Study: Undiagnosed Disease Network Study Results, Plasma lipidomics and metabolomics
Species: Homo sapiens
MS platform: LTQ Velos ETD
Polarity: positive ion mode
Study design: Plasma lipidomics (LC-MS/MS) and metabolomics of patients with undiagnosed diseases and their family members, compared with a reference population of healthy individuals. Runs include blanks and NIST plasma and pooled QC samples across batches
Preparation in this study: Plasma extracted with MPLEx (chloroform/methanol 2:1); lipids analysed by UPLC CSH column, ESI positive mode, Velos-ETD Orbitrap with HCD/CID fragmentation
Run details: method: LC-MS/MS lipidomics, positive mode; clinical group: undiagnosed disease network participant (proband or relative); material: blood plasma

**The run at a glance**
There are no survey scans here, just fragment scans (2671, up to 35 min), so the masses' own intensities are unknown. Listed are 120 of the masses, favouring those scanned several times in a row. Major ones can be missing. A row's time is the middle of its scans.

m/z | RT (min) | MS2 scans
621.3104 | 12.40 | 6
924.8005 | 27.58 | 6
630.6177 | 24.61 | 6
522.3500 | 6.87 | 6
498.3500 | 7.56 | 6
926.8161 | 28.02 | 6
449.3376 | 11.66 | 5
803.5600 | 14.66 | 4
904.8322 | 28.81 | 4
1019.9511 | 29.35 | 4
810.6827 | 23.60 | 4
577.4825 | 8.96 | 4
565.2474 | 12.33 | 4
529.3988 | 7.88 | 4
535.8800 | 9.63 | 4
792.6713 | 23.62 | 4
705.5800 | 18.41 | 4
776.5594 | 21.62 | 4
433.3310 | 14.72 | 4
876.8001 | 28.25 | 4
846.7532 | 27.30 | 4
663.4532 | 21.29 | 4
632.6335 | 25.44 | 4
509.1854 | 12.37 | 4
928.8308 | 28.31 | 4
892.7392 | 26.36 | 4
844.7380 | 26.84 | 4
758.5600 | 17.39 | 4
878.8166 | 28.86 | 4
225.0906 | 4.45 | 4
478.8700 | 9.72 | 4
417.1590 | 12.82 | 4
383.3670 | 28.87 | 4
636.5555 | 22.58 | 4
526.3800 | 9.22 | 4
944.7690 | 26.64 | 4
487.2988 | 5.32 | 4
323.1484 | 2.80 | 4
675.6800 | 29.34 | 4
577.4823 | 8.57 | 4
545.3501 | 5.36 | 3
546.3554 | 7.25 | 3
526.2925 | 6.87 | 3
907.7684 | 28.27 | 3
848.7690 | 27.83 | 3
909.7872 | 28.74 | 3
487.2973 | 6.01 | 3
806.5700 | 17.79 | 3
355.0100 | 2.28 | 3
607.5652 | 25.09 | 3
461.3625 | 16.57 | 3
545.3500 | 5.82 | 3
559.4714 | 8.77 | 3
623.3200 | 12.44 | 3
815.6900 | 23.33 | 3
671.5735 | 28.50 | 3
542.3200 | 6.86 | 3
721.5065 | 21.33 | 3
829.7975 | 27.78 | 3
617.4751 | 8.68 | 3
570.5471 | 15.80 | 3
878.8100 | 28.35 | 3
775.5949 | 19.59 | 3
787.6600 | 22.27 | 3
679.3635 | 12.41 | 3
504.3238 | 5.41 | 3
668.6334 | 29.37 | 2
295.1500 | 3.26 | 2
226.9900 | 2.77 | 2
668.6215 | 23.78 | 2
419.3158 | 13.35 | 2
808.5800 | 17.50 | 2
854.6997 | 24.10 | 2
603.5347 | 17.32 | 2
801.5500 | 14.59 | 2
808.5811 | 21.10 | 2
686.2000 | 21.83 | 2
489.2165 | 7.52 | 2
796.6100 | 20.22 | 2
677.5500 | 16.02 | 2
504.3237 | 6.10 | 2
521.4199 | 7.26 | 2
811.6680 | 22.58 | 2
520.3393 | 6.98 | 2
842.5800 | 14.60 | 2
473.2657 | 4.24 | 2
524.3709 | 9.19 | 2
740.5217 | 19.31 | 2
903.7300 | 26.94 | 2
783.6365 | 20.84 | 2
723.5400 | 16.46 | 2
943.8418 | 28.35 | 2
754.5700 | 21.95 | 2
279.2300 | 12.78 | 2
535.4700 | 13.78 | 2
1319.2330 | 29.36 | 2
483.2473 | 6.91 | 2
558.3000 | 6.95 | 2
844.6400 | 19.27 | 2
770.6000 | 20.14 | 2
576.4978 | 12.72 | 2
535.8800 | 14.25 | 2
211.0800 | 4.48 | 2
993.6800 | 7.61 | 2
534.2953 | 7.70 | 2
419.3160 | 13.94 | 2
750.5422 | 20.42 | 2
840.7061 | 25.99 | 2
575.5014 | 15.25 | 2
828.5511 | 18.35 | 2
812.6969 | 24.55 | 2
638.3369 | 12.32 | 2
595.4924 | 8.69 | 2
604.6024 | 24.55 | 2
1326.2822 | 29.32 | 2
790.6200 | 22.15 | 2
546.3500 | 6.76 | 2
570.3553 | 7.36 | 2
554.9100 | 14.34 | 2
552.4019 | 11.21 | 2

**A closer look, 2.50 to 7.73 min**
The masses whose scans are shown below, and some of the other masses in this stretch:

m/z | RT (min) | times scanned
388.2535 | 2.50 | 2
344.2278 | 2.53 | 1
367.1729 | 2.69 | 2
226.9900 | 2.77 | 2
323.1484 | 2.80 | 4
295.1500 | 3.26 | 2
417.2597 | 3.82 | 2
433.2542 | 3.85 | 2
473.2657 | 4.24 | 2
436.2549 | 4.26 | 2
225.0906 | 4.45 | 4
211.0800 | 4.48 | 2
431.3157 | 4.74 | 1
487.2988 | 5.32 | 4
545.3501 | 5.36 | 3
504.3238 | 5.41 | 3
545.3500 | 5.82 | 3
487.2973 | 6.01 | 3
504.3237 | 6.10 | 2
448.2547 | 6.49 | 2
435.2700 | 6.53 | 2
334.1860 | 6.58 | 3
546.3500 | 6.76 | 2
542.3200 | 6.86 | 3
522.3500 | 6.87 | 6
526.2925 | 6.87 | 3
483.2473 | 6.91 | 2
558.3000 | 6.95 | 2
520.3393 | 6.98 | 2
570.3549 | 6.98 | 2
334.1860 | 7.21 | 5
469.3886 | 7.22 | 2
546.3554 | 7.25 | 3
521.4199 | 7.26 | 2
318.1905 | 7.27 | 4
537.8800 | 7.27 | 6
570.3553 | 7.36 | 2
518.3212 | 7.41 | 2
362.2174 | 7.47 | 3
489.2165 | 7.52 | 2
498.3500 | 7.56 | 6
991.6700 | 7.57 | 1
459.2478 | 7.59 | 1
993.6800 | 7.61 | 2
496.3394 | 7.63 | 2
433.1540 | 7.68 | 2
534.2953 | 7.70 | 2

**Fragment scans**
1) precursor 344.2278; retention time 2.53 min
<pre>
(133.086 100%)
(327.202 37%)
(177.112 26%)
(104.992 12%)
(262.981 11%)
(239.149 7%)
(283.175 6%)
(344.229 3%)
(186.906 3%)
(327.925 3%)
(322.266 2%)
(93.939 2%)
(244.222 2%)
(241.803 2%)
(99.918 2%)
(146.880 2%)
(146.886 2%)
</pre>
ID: heptaethylene glycol, OCCOCCOCCOCCOCCOCCOCCO; C14H30O8, [M+NH4]+. No standard was run. Class: Organooxygen compounds.
Fragment ions: m/z 344.229 C14H34NO8+ precursor; m/z 327.202 C14H31O8+; m/z 283.175 C12H27O7+ (*OCCOCCOCCOCCOCCOCCO); m/z 239.149 C10H23O6+ (*OCCOCCOCCOCCOCCO); m/z 177.112 C8H17O4+ (*CCOCCOCCOCCO); m/z 133.086 C6H13O3+ (*CCOCCOCCO)
Chance of each structure for C14H30O8 [M+NH4]+: heptaethylene glycol, OCCOCCOCCOCCOCCOCCOCCO (0.97); not listed (0.03)

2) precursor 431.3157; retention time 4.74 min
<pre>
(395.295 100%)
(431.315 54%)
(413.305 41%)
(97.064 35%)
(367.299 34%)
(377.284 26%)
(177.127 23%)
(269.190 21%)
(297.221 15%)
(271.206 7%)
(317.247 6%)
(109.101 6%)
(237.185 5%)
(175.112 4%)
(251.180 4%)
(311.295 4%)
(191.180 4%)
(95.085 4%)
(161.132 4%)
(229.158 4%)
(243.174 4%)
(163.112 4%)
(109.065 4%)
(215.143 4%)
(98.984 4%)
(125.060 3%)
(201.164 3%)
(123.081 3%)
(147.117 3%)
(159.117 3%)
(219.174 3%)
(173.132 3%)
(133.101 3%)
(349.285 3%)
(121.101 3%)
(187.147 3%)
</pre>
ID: Level 3: C27H42O4 | [M+H]+ | CC(CCCC(C)C1CCC2C3C(O)CC4=CC(=O)CCC4(C)C3CCC12C)C(=O)O or isomer The spectrum does not separate it from CC(CCCC(C)C1CCC2C3C(O)C=C4CC(=O)CCC4(C)C3CCC12C)C(=O)O.
Fragment ions: m/z 431.315 C27H43O4+ precursor; m/z 413.305 C27H41O3+; m/z 395.295 C27H39O2+; m/z 377.284 C27H37O+; m/z 367.299 C26H39O+; m/z 317.247 C21H33O2+; m/z 297.221 C21H29O+; m/z 271.206 C19H27O+; m/z 269.190 C19H25O+; m/z 243.174 C17H23O+; m/z 237.185 C15H25O2+; m/z 229.158 C16H21O+; m/z 215.143 C15H19O+; m/z 201.164 C15H21+; m/z 177.127 C12H17O+; m/z 175.112 C12H15O+; m/z 173.132 C13H17+; m/z 163.112 C11H15O+; m/z 159.117 C12H15+; m/z 147.117 C11H15+; m/z 133.101 C10H13+; m/z 125.060 C7H9O2+; m/z 121.101 C9H13+; m/z 109.101 C8H13+; m/z 97.064 C6H9O+; m/z 95.085 C7H11+

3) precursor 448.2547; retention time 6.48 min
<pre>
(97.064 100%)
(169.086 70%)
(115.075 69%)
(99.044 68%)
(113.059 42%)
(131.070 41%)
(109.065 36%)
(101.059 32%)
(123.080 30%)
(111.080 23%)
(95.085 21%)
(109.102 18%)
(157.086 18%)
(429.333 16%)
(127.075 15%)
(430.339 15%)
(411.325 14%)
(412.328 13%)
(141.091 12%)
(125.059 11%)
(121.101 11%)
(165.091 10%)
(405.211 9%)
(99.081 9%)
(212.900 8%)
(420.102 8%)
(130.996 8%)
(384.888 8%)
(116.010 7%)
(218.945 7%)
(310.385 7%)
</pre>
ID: Ion formula probably C21H38NO9+.
Fragment ions: m/z 405.211 C19H33O9+; m/z 169.086 C9H13O3+; m/z 165.091 C10H13O2+; m/z 157.086 C8H13O3+; m/z 141.091 C8H13O2+; m/z 131.070 C6H11O3+; m/z 127.075 C7H11O2+; m/z 125.059 C7H9O2+; m/z 123.080 C8H11O+; m/z 121.101 C9H13+; m/z 115.075 C6H11O2+; m/z 113.059 C6H9O2+; m/z 111.080 C7H11O+; m/z 109.102 C8H13+; m/z 109.065 C7H9O+; m/z 101.059 C5H9O2+; m/z 99.081 C6H11O+; m/z 99.044 C5H7O2+; m/z 97.064 C6H9O+; m/z 95.085 C7H11+

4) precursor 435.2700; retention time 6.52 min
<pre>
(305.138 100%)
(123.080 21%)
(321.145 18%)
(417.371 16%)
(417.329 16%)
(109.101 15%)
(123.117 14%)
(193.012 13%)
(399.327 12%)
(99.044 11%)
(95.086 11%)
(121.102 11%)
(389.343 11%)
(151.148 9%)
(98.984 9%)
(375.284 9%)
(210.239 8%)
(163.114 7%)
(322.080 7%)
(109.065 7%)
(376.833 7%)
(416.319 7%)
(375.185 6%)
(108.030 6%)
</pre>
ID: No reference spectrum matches. No confident formula. Low-mass fragments fit 151.148 C11H19+, 123.117 C9H15+, 123.080 C8H11O+, 109.101 C8H13+, 109.065 C7H9O+, 99.044 C5H7O2+, 95.086 C7H11+.

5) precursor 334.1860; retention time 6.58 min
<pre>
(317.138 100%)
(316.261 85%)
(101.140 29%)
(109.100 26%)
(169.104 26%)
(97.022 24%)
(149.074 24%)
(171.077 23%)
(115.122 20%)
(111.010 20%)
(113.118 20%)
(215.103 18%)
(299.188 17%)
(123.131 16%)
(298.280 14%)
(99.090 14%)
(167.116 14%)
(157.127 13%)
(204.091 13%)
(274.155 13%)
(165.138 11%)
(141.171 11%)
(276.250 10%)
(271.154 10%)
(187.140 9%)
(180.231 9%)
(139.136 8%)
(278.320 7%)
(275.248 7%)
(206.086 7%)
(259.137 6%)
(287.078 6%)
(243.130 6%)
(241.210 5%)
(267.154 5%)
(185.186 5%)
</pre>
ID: The ion is C15H28NO7+. A better scan would help confirm this.

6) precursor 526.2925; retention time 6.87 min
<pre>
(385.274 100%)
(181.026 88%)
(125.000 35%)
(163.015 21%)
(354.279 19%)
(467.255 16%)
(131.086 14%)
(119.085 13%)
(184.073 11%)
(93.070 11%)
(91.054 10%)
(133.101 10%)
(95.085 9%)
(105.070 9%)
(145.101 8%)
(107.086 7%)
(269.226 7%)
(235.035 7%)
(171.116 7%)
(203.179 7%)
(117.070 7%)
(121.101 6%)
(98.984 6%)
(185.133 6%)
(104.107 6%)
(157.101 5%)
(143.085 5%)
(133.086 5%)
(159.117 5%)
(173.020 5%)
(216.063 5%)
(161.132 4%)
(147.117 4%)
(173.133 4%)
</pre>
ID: The ion is C27H45NO7P+. Class: Glycerophospholipids.
Fragment ions: m/z 467.255 C25H40O6P+; m/z 385.274 C25H37O3+; m/z 354.279 C24H36NO+; m/z 269.226 C20H29+; m/z 216.063 C5H15NO6P+; m/z 203.179 C15H23+; m/z 185.133 C14H17+; m/z 184.073 C5H15NO4P+; m/z 181.026 C5H10O5P+; m/z 173.133 C13H17+; m/z 173.020 C3H10O6P+; m/z 171.116 C13H15+; m/z 163.015 C5H8O4P+; m/z 161.132 C12H17+; m/z 159.117 C12H15+; m/z 157.101 C12H13+; m/z 147.117 C11H15+; m/z 145.101 C11H13+; m/z 143.085 C11H11+; m/z 133.101 C10H13+; m/z 131.086 C10H11+; m/z 125.000 C2H6O4P+; m/z 121.101 C9H13+; m/z 119.085 C9H11+; m/z 117.070 C9H9+; m/z 107.086 C8H11+; m/z 105.070 C8H9+; m/z 104.107 C5H14NO+; m/z 98.984 H4O4P+; m/z 95.085 C7H11+; m/z 93.070 C7H9+; m/z 91.054 C7H7+

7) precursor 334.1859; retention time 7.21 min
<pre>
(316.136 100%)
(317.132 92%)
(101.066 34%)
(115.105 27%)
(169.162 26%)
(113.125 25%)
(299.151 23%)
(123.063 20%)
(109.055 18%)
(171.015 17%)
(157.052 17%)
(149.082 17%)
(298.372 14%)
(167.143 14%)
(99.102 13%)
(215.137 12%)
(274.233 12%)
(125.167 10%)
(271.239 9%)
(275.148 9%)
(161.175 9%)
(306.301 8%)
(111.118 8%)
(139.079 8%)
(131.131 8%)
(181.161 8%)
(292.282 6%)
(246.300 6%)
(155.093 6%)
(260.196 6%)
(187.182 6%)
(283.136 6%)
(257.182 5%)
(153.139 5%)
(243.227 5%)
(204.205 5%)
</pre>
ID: The ion is C15H28NO7+. A better scan would help confirm this.

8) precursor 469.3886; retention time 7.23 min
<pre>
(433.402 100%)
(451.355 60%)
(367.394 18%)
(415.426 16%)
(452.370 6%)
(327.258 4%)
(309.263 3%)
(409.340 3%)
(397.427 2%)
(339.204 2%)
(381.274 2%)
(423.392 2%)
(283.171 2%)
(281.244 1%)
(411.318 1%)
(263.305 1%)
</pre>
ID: Ion formula probably C28H53O5+. A better scan would help confirm this. Much of the strong signal is not assigned to this ion.

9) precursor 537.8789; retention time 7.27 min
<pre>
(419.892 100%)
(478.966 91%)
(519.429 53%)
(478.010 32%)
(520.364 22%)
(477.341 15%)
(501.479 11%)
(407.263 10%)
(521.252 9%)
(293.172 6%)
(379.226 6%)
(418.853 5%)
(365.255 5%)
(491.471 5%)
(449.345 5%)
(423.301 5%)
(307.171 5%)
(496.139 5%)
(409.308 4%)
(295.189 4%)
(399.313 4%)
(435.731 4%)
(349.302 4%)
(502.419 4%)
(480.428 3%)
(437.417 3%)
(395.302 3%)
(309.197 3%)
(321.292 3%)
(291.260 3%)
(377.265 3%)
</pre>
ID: Likely inorganic or metal-containing ion. A better scan would help confirm this.

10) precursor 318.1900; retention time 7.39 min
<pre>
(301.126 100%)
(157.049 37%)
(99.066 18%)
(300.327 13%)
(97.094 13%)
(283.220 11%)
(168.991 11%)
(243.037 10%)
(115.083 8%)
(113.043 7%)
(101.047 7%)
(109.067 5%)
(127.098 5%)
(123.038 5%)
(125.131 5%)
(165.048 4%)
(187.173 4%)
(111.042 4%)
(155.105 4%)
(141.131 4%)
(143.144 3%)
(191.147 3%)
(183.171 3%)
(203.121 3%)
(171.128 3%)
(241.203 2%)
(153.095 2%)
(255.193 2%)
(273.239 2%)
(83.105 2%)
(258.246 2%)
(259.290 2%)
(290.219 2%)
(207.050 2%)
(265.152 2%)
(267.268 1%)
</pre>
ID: The ion is C15H28NO6+. A better scan would help confirm this.

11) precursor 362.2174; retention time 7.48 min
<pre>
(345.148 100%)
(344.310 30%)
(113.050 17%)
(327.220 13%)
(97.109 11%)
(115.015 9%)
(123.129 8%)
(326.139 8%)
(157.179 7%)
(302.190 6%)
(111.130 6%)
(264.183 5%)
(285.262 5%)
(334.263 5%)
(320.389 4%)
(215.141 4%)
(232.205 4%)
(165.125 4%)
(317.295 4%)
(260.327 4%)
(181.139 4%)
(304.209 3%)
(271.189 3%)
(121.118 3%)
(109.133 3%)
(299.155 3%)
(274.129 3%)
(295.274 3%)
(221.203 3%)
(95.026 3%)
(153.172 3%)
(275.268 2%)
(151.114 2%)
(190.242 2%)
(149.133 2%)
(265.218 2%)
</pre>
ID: The ion is C17H32NO7+. A better scan would help confirm this.

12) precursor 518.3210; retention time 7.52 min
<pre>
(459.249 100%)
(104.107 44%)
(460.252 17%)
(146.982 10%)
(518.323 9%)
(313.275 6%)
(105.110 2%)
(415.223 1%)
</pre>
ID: Likely the lipid LPC 16:0 (C24H50NO7P, [M+Na]+).
Fragment ions: m/z 518.323 C24H50NNaO7P+ precursor; m/z 459.249 C21H41NaO7P+; m/z 313.275 C19H37O3+; m/z 146.982 C2H5NaO4P+; m/z 104.107 C5H14NO+

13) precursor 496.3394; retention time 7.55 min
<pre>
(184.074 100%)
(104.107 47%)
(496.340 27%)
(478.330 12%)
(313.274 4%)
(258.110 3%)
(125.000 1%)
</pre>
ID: Level 3: LPC 16:0 | C24H50NO7P | [M+H]+. Branching and the place of the chain on the backbone are not determined.
Fragment ions: m/z 496.340 C24H51NO7P+ precursor; m/z 478.330 C24H49NO6P+; m/z 184.074 C5H15NO4P+; m/z 104.107 C5H14NO+

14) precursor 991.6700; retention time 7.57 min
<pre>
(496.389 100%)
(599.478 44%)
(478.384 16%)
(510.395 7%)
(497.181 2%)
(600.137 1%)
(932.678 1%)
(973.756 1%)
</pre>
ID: The ion is C48H101N2O14P2+. A better scan would help confirm this.
Fragment ions: m/z 510.395 C33H52NO3+

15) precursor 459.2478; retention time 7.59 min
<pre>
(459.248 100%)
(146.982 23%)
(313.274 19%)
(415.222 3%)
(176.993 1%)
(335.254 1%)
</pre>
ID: Tentatively C=COP(=O)(O)OCC(O)COC(=O)CCCCCCCCCCCCCCC or a related isomer (C21H41O7P, [M+Na]+). Class: Glycerophospholipids.
Fragment ions: m/z 459.248 C21H41NaO7P+ precursor; m/z 415.222 C19H37NaO6P+; m/z 313.274 C19H37O3+; m/z 146.982 C2H5NaO4P+
Chance of each structure for C21H41O7P [M+Na]+: C=COP(=O)(O)OCC(O)COC(=O)CCCCCCCCCCCCCCC (0.25); CCCCCCCCCCCCCCCC(=O)OCC(O)COP1(=O)OCCO1 (in silico) (0.10); not listed (0.65)

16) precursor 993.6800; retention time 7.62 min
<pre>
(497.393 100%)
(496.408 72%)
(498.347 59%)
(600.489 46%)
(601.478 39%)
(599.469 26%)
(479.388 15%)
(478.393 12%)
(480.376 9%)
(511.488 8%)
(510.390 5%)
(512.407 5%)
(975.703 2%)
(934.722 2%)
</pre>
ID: Ion formula probably C48H101N2O14P2+. The selected precursor is its M+2 isotope peak.

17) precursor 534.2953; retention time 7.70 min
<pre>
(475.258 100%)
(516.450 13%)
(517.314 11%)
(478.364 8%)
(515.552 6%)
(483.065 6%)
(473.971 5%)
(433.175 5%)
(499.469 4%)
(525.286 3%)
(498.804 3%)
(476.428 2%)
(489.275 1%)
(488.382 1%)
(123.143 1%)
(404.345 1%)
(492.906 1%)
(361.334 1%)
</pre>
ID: Appears at about the same time as scan 13, and the two masses fit one molecule, C24H50NO7P, as [M+H]+ there and [M+K]+ here. Likely the lipid LPC 16:0 (C24H50NO7P, [M+K]+). A better scan would help confirm this.
Fragment ions: m/z 475.258 C22H45KO6P+; m/z 433.175 C18H35KO7P+

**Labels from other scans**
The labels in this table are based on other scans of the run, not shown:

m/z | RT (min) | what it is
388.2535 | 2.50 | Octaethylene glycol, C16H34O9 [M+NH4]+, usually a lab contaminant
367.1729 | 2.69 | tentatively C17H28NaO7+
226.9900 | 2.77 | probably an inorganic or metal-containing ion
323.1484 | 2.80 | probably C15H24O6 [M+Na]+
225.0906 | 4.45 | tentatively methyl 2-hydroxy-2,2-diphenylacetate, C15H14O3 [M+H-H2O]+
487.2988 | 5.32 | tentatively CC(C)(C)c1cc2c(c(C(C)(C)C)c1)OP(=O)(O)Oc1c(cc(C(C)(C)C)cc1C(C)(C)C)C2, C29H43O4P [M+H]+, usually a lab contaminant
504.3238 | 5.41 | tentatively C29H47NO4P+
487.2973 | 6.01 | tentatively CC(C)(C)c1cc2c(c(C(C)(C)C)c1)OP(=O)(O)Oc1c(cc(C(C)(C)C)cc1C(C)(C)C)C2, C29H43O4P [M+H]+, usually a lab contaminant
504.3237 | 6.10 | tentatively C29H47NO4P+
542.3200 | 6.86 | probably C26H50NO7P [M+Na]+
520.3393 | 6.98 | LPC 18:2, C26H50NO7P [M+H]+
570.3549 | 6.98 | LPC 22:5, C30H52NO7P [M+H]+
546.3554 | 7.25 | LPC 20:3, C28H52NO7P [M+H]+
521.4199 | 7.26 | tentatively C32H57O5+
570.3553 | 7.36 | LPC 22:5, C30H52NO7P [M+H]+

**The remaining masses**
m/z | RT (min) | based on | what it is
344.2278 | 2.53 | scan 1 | heptaethylene glycol, C14H30O8 [M+NH4]+, usually a lab contaminant
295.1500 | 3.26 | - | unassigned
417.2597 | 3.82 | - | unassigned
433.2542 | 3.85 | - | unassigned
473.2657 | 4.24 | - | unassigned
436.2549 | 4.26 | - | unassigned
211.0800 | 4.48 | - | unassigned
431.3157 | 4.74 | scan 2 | tentatively CC(CCCC(C)C1CCC2C3C(O)CC4=CC(=O)CCC4(C)C3CCC12C)C(=O)O or an isomer, C27H42O4 [M+H]+
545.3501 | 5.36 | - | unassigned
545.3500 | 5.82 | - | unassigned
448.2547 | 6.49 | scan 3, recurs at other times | tentatively C21H38NO9+ (perhaps background, or a peak's tail)
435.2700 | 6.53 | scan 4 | unassigned
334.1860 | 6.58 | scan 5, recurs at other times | probably C15H28NO7+ (perhaps background, or a peak's tail)
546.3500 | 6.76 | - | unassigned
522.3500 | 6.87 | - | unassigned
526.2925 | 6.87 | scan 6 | C27H45NO7P+
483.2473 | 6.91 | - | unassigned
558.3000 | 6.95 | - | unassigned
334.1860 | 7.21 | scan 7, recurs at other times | probably C15H28NO7+ (perhaps background, or a peak's tail)
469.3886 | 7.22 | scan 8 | tentatively C28H53O5+ (the spectrum may be mixed)
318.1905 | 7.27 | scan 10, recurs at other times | probably C15H28NO6+ (perhaps background, or a peak's tail)
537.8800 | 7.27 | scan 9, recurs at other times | probably an inorganic or metal-containing ion (perhaps background, or a peak's tail)
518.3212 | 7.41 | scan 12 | likely LPC 16:0, C24H50NO7P [M+Na]+
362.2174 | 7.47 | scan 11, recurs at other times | probably C17H32NO7+ (perhaps background, or a peak's tail)
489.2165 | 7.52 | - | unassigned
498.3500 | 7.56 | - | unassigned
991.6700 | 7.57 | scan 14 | probably C48H101N2O14P2+
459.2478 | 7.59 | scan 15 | tentatively C=COP(=O)(O)OCC(O)COC(=O)CCCCCCCCCCCCCCC or an isomer, C21H41O7P [M+Na]+
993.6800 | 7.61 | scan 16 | perhaps an isotope peak of C48H101N2O14P2+
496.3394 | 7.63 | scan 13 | LPC 16:0, C24H50NO7P [M+H]+
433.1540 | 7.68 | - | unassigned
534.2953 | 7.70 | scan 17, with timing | probably [M+K]+ of the molecule that gives 496.3394 (LPC 16:0)

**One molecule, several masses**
- At 7.63 min, 2 masses probably come from one molecule, LPC 16:0 (C24H50NO7P): 496.3394 [M+H]+ and 534.2953 [M+K]+.